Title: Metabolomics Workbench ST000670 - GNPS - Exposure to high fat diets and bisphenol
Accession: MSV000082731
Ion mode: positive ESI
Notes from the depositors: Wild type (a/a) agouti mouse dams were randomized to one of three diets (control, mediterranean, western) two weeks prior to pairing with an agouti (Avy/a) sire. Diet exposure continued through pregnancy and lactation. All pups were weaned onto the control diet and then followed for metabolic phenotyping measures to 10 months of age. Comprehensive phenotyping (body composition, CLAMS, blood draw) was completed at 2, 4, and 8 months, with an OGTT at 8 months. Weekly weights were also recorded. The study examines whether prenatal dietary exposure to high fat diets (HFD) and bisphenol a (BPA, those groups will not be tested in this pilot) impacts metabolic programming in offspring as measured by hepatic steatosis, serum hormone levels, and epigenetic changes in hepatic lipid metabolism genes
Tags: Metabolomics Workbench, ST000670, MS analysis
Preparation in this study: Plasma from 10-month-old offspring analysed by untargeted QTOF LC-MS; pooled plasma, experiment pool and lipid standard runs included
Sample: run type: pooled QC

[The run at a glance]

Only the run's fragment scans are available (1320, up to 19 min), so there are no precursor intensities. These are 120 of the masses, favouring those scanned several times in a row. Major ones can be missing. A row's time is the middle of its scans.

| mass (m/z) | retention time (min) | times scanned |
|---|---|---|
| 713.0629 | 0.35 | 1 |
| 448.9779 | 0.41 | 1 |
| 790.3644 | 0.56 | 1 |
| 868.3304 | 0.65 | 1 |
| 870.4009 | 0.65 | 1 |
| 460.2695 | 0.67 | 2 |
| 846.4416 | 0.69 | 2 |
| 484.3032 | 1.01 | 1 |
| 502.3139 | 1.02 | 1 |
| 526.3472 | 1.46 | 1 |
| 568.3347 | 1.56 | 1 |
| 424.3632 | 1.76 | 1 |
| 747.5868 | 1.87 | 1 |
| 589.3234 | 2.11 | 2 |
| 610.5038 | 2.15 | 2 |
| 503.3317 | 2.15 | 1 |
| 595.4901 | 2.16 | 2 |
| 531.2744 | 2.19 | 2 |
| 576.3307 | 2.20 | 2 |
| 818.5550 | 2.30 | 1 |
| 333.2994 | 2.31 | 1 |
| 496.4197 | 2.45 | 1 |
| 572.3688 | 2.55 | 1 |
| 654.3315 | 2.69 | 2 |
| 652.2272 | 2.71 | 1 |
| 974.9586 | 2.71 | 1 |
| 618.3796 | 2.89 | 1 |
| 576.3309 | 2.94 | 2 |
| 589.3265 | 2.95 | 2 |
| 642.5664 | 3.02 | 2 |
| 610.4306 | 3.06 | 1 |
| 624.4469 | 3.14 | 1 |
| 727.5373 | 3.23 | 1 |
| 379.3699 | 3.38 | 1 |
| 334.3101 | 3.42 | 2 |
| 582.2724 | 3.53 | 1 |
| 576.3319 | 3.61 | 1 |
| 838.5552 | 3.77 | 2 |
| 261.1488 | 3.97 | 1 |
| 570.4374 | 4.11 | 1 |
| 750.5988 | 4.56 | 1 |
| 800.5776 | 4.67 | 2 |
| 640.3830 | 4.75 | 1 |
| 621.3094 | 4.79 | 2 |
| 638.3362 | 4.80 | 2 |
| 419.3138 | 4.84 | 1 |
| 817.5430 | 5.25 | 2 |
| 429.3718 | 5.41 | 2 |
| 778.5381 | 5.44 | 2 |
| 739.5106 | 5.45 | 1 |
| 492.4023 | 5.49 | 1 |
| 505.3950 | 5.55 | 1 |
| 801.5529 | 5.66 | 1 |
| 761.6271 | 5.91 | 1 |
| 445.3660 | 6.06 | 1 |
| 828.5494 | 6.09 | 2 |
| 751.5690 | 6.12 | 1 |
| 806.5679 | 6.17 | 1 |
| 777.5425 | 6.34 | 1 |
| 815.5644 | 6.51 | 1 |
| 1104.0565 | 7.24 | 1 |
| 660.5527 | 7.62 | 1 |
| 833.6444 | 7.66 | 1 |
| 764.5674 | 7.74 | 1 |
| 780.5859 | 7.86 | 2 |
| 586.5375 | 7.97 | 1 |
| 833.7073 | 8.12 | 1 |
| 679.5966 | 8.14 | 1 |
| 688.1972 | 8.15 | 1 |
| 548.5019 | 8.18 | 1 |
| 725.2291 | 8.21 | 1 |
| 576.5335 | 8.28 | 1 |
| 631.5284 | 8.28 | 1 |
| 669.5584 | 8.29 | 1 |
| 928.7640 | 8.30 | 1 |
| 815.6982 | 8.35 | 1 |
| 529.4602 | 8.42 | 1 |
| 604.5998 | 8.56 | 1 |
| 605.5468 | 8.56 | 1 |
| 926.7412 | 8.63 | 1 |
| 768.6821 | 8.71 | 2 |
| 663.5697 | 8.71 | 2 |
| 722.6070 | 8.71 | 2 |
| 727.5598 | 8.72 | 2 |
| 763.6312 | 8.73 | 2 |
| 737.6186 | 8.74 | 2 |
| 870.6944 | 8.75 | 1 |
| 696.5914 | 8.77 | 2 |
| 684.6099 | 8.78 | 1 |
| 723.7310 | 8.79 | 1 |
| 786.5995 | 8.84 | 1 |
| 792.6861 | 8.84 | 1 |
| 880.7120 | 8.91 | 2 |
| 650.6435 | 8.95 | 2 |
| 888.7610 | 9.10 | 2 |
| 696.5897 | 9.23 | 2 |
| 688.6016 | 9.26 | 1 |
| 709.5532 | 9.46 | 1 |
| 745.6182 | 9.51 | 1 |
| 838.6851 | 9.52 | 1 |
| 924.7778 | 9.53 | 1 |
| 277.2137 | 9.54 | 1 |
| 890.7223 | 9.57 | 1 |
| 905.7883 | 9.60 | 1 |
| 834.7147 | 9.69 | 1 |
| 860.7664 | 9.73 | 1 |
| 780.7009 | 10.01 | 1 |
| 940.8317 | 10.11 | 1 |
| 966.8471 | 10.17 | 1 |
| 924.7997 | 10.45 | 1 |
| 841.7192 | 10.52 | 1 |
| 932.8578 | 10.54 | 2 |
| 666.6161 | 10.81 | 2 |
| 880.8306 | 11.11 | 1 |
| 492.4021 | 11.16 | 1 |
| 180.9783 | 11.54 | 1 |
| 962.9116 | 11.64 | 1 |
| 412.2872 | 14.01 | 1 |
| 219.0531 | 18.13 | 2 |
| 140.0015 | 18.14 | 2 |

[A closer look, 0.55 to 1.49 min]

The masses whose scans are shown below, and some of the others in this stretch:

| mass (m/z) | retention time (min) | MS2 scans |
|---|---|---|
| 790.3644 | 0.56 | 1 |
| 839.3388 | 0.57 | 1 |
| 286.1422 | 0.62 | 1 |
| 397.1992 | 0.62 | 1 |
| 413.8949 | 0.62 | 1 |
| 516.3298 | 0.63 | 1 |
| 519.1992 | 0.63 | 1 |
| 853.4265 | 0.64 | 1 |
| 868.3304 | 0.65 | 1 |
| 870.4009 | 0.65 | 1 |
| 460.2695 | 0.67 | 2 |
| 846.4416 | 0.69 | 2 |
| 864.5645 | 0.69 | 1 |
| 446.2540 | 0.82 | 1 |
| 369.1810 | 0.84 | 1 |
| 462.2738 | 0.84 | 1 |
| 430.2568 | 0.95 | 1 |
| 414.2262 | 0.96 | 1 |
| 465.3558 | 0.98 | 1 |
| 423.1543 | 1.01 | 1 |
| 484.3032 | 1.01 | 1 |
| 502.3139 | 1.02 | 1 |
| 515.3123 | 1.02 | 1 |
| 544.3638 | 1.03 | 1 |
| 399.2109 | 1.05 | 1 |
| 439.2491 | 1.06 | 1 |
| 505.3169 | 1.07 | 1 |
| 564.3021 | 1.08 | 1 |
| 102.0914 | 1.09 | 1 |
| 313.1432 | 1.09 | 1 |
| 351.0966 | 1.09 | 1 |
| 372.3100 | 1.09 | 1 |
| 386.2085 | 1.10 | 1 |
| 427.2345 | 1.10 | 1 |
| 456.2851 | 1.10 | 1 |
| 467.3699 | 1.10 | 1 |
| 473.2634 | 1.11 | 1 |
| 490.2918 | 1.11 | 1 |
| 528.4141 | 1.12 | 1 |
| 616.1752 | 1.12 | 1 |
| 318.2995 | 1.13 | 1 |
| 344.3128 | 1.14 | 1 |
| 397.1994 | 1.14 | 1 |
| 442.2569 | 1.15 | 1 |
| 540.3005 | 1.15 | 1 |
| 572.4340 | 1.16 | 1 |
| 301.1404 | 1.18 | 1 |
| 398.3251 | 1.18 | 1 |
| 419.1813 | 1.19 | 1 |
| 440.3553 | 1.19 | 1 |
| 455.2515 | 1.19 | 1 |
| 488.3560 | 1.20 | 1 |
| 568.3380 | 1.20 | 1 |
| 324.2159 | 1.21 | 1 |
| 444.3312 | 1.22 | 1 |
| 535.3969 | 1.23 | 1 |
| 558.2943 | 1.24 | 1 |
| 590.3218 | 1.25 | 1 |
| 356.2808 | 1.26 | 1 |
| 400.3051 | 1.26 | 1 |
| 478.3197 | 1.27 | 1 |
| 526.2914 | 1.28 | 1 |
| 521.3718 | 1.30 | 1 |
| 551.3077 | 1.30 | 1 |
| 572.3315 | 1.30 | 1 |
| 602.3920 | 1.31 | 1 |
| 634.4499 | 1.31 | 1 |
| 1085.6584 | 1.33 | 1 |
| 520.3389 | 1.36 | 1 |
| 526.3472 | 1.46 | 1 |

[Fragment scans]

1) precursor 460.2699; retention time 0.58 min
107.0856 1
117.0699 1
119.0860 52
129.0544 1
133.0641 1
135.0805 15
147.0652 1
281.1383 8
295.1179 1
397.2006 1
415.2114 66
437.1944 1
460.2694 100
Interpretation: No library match. Ranked ion formulas (unconfirmed): C26H38NO6+ 0.33. Small ions: 119.0860 C9H11+.

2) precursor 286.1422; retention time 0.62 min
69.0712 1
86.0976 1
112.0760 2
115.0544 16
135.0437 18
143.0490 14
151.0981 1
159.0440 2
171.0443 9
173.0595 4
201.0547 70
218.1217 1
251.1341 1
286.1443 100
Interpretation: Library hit: Piperine; C17H19NO3; [M+H]+; O=C(C=CC=Cc1ccc2c(c1)OCO2)N1CCCCC1. Class: Alkaloids and derivatives.
Annotated peaks:
- 112.0760 C6H10NO+ (piece *C(=O)N1CCCCC1)
- 115.0544 C9H7+
- 135.0437 C8H7O2+
- 143.0490 C10H7O+
- 159.0440 C10H7O2+
- 171.0443 C11H7O2+
- 173.0595 C11H9O2+ (piece *C=CC=Cc1ccc2c(c1)OCO2)
- 201.0547 C12H9O3+ (piece *C(=O)C=CC=Cc1ccc2c(c1)OCO2)
- 286.1443 C17H20NO3+ precursor

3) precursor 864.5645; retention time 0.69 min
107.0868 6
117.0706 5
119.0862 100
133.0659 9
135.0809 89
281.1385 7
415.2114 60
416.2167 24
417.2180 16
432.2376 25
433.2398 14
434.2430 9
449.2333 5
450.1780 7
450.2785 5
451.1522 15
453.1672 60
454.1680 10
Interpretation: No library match. Formula: undetermined. Small ions: 135.0809 C9H11O+, 119.0862 C9H11+, 117.0706 C9H9+.

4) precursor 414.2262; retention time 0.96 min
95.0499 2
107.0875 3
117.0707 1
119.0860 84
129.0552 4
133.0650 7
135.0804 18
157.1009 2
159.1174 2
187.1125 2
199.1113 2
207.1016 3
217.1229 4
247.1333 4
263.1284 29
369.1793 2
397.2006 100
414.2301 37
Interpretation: Composition C24H32NO5+; not identified further. Estimated probability 0.99.
Annotated peaks:
- 119.0860 C9H11+
- 129.0552 C6H9O3+
- 133.0650 C9H9O+
- 135.0804 C9H11O+
- 263.1284 C15H19O4+
- 397.2006 C24H29O5+
- 414.2301 C24H32NO5+ precursor

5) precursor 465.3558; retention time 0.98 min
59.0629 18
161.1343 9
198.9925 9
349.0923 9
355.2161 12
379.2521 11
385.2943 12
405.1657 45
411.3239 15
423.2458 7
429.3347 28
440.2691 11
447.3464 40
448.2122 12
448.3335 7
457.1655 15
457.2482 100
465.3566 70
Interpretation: Tentative composition C28H49O5+.

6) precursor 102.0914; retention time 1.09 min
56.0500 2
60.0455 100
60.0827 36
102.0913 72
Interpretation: Composition C5H12NO+; not identified further. Estimated probability 0.99.
Annotated peaks:
- 60.0455 C2H6NO+
- 102.0913 C5H12NO+ precursor

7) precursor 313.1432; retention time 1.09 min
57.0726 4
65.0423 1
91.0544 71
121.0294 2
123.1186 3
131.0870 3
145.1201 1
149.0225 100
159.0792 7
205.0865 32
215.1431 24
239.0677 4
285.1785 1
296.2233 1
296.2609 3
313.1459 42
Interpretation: [M+H]+ of C19H20O4; probably Benzyl butyl phthalate, CCCCOC(=O)c1ccccc1C(=O)OCc1ccccc1 or a near isomer. Estimated probability 0.80. Likely class: Benzene and substituted derivatives.
Annotated peaks:
- 91.0544 C7H7+
- 149.0225 C8H5O3+
- 205.0865 C12H13O3+
- 215.1431 C15H19O+
- 313.1459 C19H21O4+ precursor
Structure candidates for C19H20O4 [M+H]+, most likely first:
- Benzyl butyl phthalate, CCCCOC(=O)c1ccccc1C(=O)OCc1ccccc1: 0.44
- not listed: 0.56

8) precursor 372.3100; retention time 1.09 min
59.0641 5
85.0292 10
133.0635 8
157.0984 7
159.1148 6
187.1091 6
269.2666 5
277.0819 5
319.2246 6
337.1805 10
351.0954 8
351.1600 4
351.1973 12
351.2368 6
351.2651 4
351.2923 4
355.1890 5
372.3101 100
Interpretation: Tentative composition C21H42NO4+.

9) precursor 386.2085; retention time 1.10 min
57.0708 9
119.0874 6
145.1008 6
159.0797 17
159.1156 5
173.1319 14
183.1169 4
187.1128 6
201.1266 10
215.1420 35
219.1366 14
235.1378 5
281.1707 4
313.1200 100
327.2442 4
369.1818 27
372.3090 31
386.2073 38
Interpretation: Tentative composition C21H28N3O4+. A better scan would help confirm this. Estimated probability 0.72.
Annotated peaks:
- 57.0708 C4H9+
- 145.1008 C11H13+
- 173.1319 C13H17+
- 187.1128 C13H15O+
- 219.1366 C12H17N3O+•
- 313.1200 C17H17N2O4+
- 369.1818 C21H25N2O4+
- 386.2073 C21H28N3O4+ precursor

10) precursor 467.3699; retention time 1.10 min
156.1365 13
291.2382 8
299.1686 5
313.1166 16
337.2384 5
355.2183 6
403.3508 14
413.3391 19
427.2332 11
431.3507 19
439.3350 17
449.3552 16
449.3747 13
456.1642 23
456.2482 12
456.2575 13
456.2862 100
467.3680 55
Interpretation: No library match. Formula: undetermined. Precursor loses 2 H2O to 431.3507, 3 H2O to 413.3391.

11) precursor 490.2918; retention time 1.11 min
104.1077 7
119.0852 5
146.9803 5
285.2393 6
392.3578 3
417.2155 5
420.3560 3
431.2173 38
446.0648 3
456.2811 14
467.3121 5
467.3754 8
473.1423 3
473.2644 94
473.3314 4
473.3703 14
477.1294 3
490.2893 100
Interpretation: A weak lead: LPC 14:0, C22H46NO7P, [M+Na]+. A better scan would help confirm this. Estimated probability 0.67.
Annotated peaks:
- 104.1077 C5H14NO+
- 119.0852 C9H11+
- 431.2173 C19H37NaO7P+
- 473.2644 C22H43NaO7P+
- 490.2893 C22H46NNaO7P+ precursor

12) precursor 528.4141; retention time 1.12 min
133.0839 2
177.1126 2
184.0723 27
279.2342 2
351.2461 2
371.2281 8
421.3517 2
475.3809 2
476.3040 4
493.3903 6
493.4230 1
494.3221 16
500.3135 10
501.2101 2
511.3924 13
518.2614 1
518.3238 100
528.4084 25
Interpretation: Tentative composition C26H58NO9+. Some main peaks are unassigned, so the spectrum may be mixed.

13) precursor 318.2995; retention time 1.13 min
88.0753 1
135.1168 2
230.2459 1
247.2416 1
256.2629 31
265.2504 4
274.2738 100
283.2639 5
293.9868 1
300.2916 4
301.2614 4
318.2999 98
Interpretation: Composition C18H40NO3+; not identified further. Estimated probability 1.00.
Annotated peaks:
- 256.2629 C16H34NO+
- 274.2738 C16H36NO2+
- 283.2639 C18H35O2+
- 300.2916 C18H38NO2+
- 318.2999 C18H40NO3+ precursor

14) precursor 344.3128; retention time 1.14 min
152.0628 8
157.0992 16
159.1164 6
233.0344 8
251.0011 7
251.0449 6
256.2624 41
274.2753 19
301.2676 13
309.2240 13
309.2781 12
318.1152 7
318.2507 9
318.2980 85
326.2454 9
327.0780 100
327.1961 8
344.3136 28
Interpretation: Tentative composition C20H42NO3+. A better scan would help confirm this.

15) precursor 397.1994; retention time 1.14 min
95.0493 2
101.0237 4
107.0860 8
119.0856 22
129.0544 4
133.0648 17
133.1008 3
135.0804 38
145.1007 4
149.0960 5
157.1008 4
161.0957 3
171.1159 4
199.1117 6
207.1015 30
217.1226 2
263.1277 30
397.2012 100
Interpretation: Tentative composition C24H29O5+. Estimated probability 0.58.
Annotated peaks:
- 95.0493 C6H7O+
- 101.0237 C4H5O3+
- 107.0860 C8H11+
- 119.0856 C9H11+
- 129.0544 C6H9O3+
- 133.0648 C9H9O+
- 133.1008 C10H13+
- 135.0804 C9H11O+
- 145.1007 C11H13+
- 149.0960 C10H13O+
- 157.1008 C12H13+
- 161.0957 C11H13O+
- 199.1117 C14H15O+
- 207.1015 C12H15O3+
- 217.1226 C14H17O2+
- 263.1277 C15H19O4+
- 397.2012 C24H29O5+ precursor
Structure candidates for C24H30O6 [M+H-H2O]+, most likely first:
- Dimethyldibenzylidene sorbitol, Cc1ccc(C2OC3COC(c4ccc(C)c(C)c4)OC3C(C(O)CO)O2)cc1C: 0.10
- Cc1cc(C)cc(C2OC3COC(c4cc(C)cc(C)c4)OC3C(C(O)CO)O2)c1: 0.03
- not listed: 0.87

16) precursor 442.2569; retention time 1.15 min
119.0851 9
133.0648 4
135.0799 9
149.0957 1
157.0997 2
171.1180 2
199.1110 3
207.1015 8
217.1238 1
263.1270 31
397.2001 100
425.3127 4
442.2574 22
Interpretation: Tentative composition C26H36NO5+. May be an in-source fragment. Estimated probability 0.82.
Annotated peaks:
- 119.0851 C9H11+
- 135.0799 C9H11O+
- 207.1015 C12H15O3+
- 263.1270 C15H19O4+
- 397.2001 C24H29O5+
- 442.2574 C26H36NO5+ precursor

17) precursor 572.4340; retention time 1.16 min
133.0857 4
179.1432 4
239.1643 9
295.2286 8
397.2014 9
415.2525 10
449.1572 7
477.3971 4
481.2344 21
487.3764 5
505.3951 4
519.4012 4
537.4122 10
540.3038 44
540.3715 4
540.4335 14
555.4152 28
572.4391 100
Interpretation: Tentative composition C28H62NO10+. A better scan would help confirm this.

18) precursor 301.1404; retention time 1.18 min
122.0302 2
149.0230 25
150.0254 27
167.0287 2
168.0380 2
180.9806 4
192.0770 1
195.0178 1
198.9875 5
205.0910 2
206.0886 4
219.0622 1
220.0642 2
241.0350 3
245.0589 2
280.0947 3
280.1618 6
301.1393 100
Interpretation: Likely formula C16H22O4 ([M+Na]+, ion C16H22NaO4+).

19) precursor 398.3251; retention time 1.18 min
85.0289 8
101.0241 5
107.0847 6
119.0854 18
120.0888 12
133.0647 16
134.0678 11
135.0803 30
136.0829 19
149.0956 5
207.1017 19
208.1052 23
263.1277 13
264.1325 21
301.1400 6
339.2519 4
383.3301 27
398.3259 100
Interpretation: Tentative composition C23H44NO4+.

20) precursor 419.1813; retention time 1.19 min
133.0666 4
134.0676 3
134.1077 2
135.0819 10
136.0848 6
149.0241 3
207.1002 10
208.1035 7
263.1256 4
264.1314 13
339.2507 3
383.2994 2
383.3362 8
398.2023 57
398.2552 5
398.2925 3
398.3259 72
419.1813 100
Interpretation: Tentative composition C24H28NaO5+. Some main peaks are unassigned, so the spectrum may be mixed.

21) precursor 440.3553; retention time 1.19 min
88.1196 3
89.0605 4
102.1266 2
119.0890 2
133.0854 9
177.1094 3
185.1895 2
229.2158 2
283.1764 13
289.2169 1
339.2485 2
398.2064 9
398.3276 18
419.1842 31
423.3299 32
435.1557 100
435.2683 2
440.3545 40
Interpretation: Tentative composition C22H50NO7+. A better scan would help confirm this. Some main peaks are unassigned, so the spectrum may be mixed.

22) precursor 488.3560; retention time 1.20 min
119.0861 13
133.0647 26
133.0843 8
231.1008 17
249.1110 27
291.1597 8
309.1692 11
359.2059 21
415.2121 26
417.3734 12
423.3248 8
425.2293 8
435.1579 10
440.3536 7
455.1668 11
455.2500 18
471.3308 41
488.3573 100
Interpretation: Likely CC(C)(C)CC(C)(C)c1ccc(OCCOCCOCCOCCOCCOCCO)cc1 (C26H46O7, [M+NH4]+). Estimated probability 0.72. Likely class: Benzene and substituted derivatives. A better scan would help confirm this.
Annotated peaks:
- 119.0861 C9H11+
- 133.0647 C9H9O+
- 231.1008 C14H15O3+
- 249.1110 C14H17O4+
- 359.2059 C18H31O7+ (piece *c1ccc(OCCOCCOCCOCCOCCOCCO)cc1)
- 471.3308 C26H47O7+
- 488.3573 C26H50NO7+ precursor
Structure candidates for C26H46O7 [M+NH4]+, most likely first:
- CC(C)(C)CC(C)(C)c1ccc(OCCOCCOCCOCCOCCOCCO)cc1: 0.72
- not listed: 0.28

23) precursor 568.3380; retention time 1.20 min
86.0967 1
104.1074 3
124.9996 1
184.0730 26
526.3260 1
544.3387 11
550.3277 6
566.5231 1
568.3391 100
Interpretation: LPC 22:6, C30H50NO7P, [M+H]+; lysophosphatidylcholine by its class-specific fragments.
Annotated peaks:
- 104.1074 C5H14NO+
- 124.9996 C2H6O4P+
- 184.0730 C5H15NO4P+
- 550.3277 C30H49NO6P+
- 568.3391 C30H51NO7P+ precursor

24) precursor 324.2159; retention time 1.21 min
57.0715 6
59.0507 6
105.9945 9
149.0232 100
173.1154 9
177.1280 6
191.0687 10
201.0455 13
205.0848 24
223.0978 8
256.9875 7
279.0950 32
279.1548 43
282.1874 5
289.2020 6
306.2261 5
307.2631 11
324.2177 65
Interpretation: Composition C18H30NO4+; not identified further. A better scan would help confirm this.

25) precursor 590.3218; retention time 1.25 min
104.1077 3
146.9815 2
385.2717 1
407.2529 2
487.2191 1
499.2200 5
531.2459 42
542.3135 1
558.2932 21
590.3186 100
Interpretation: Appears at about the same time as scan 23, and the two masses fit one molecule, C30H50NO7P, as [M+H]+ there and [M+Na]+ here. The ion is then C30H50NNaO7P+.
Annotated peaks:
- 104.1077 C5H14NO+
- 146.9815 C2H5NaO4P+
- 531.2459 C27H41NaO7P+
- 558.2932 C29H46NNaO6P+
- 590.3186 C30H50NNaO7P+ precursor

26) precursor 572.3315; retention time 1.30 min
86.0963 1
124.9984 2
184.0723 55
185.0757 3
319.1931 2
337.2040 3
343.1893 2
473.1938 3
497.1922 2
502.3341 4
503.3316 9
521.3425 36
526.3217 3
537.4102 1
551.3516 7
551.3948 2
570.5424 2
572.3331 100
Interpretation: Tentative composition C29H51NO8P+. Estimated probability 0.66.

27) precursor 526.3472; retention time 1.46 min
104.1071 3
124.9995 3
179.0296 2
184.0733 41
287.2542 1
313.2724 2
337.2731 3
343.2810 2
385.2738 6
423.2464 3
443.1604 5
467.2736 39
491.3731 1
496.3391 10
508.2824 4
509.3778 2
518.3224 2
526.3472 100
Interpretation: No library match. Formula: undetermined. Precursor loses CH2O to 496.3391, C3H9N to 467.2736. Small ions: 104.1071 C5H14NO+.

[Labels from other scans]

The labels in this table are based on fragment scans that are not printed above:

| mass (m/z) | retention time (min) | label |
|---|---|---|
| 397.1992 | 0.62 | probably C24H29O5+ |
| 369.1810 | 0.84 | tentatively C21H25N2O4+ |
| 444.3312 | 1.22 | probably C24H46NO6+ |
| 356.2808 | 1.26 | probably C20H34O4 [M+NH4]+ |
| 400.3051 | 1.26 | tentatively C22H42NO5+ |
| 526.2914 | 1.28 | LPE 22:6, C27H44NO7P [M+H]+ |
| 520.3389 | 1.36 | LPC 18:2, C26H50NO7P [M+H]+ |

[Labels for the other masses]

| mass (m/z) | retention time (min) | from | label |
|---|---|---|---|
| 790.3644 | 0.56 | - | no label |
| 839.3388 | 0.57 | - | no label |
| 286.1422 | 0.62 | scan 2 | putatively Piperine, C17H19NO3 [M+H]+ |
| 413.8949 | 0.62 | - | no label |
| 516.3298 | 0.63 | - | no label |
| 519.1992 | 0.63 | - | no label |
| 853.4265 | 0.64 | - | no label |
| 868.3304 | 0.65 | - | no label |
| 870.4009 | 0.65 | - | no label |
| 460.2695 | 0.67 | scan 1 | no label |
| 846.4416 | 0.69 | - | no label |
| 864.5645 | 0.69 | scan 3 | no label |
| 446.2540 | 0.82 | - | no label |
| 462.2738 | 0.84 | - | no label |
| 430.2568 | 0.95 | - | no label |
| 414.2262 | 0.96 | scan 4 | C24H32NO5+ |
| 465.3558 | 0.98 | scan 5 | tentatively C28H49O5+ |
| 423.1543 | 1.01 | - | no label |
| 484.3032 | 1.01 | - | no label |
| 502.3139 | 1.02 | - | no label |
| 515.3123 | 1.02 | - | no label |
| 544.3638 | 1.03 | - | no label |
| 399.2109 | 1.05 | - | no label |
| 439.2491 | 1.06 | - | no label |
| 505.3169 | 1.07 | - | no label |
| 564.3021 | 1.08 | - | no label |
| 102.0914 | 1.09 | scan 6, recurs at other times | C5H12NO+ (perhaps background, or a peak's tail) |
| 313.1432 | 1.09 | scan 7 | likely Benzyl butyl phthalate or an isomer, C19H20O4 [M+H]+, usually a lab contaminant |
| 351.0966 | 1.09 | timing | probably [M+K]+ of the molecule that gives 313.1432 (likely Benzyl butyl phthalate or an isomer), usually a lab contaminant |
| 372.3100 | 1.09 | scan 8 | tentatively C21H42NO4+ |
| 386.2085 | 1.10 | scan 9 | tentatively C21H28N3O4+ |
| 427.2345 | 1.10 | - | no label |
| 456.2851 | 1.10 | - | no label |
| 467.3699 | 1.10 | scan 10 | no label |
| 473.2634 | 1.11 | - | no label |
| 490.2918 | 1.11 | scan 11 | tentatively LPC 14:0, C22H46NO7P [M+Na]+ |
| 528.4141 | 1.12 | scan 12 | tentatively C26H58NO9+ (the spectrum may be mixed) |
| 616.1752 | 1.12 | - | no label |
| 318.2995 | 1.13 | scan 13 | C18H40NO3+ |
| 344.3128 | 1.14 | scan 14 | tentatively C20H42NO3+ |
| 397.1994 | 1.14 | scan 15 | tentatively C24H29O5+ |
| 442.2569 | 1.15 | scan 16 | tentatively C26H36NO5+ |
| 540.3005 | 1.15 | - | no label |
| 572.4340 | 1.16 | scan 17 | tentatively C28H62NO10+ |
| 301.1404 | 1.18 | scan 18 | probably C16H22O4 [M+Na]+ |
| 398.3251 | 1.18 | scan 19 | tentatively C23H44NO4+ |
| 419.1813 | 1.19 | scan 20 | tentatively C24H28NaO5+ (the spectrum may be mixed) |
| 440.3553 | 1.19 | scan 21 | tentatively C22H50NO7+ (the spectrum may be mixed) |
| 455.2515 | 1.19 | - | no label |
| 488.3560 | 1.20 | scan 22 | likely CC(C)(C)CC(C)(C)c1ccc(OCCOCCOCCOCCOCCOCCO)cc1, C26H46O7 [M+NH4]+, usually a lab contaminant |
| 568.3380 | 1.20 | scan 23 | LPC 22:6, C30H50NO7P [M+H]+ |
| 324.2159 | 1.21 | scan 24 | probably C18H30NO4+ |
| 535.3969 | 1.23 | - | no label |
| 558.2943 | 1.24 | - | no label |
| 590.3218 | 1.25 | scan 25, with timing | probably [M+Na]+ of the molecule that gives 568.3380 (LPC 22:6) |
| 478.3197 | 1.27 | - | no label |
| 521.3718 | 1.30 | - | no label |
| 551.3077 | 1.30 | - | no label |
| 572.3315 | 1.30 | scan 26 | tentatively C29H51NO8P+ |
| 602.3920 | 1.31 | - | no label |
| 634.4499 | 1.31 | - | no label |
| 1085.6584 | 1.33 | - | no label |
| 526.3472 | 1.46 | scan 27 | no label |

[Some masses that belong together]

- At 1.09 min, 2 masses probably come from one molecule, likely Benzyl butyl phthalate or an isomer (C19H20O4), usually a lab contaminant: 313.1432 [M+H]+ and 351.0966 [M+K]+.
- At 1.20 min, 2 masses probably come from one molecule, LPC 22:6 (C30H50NO7P): 568.3380 [M+H]+ and 590.3218 [M+Na]+.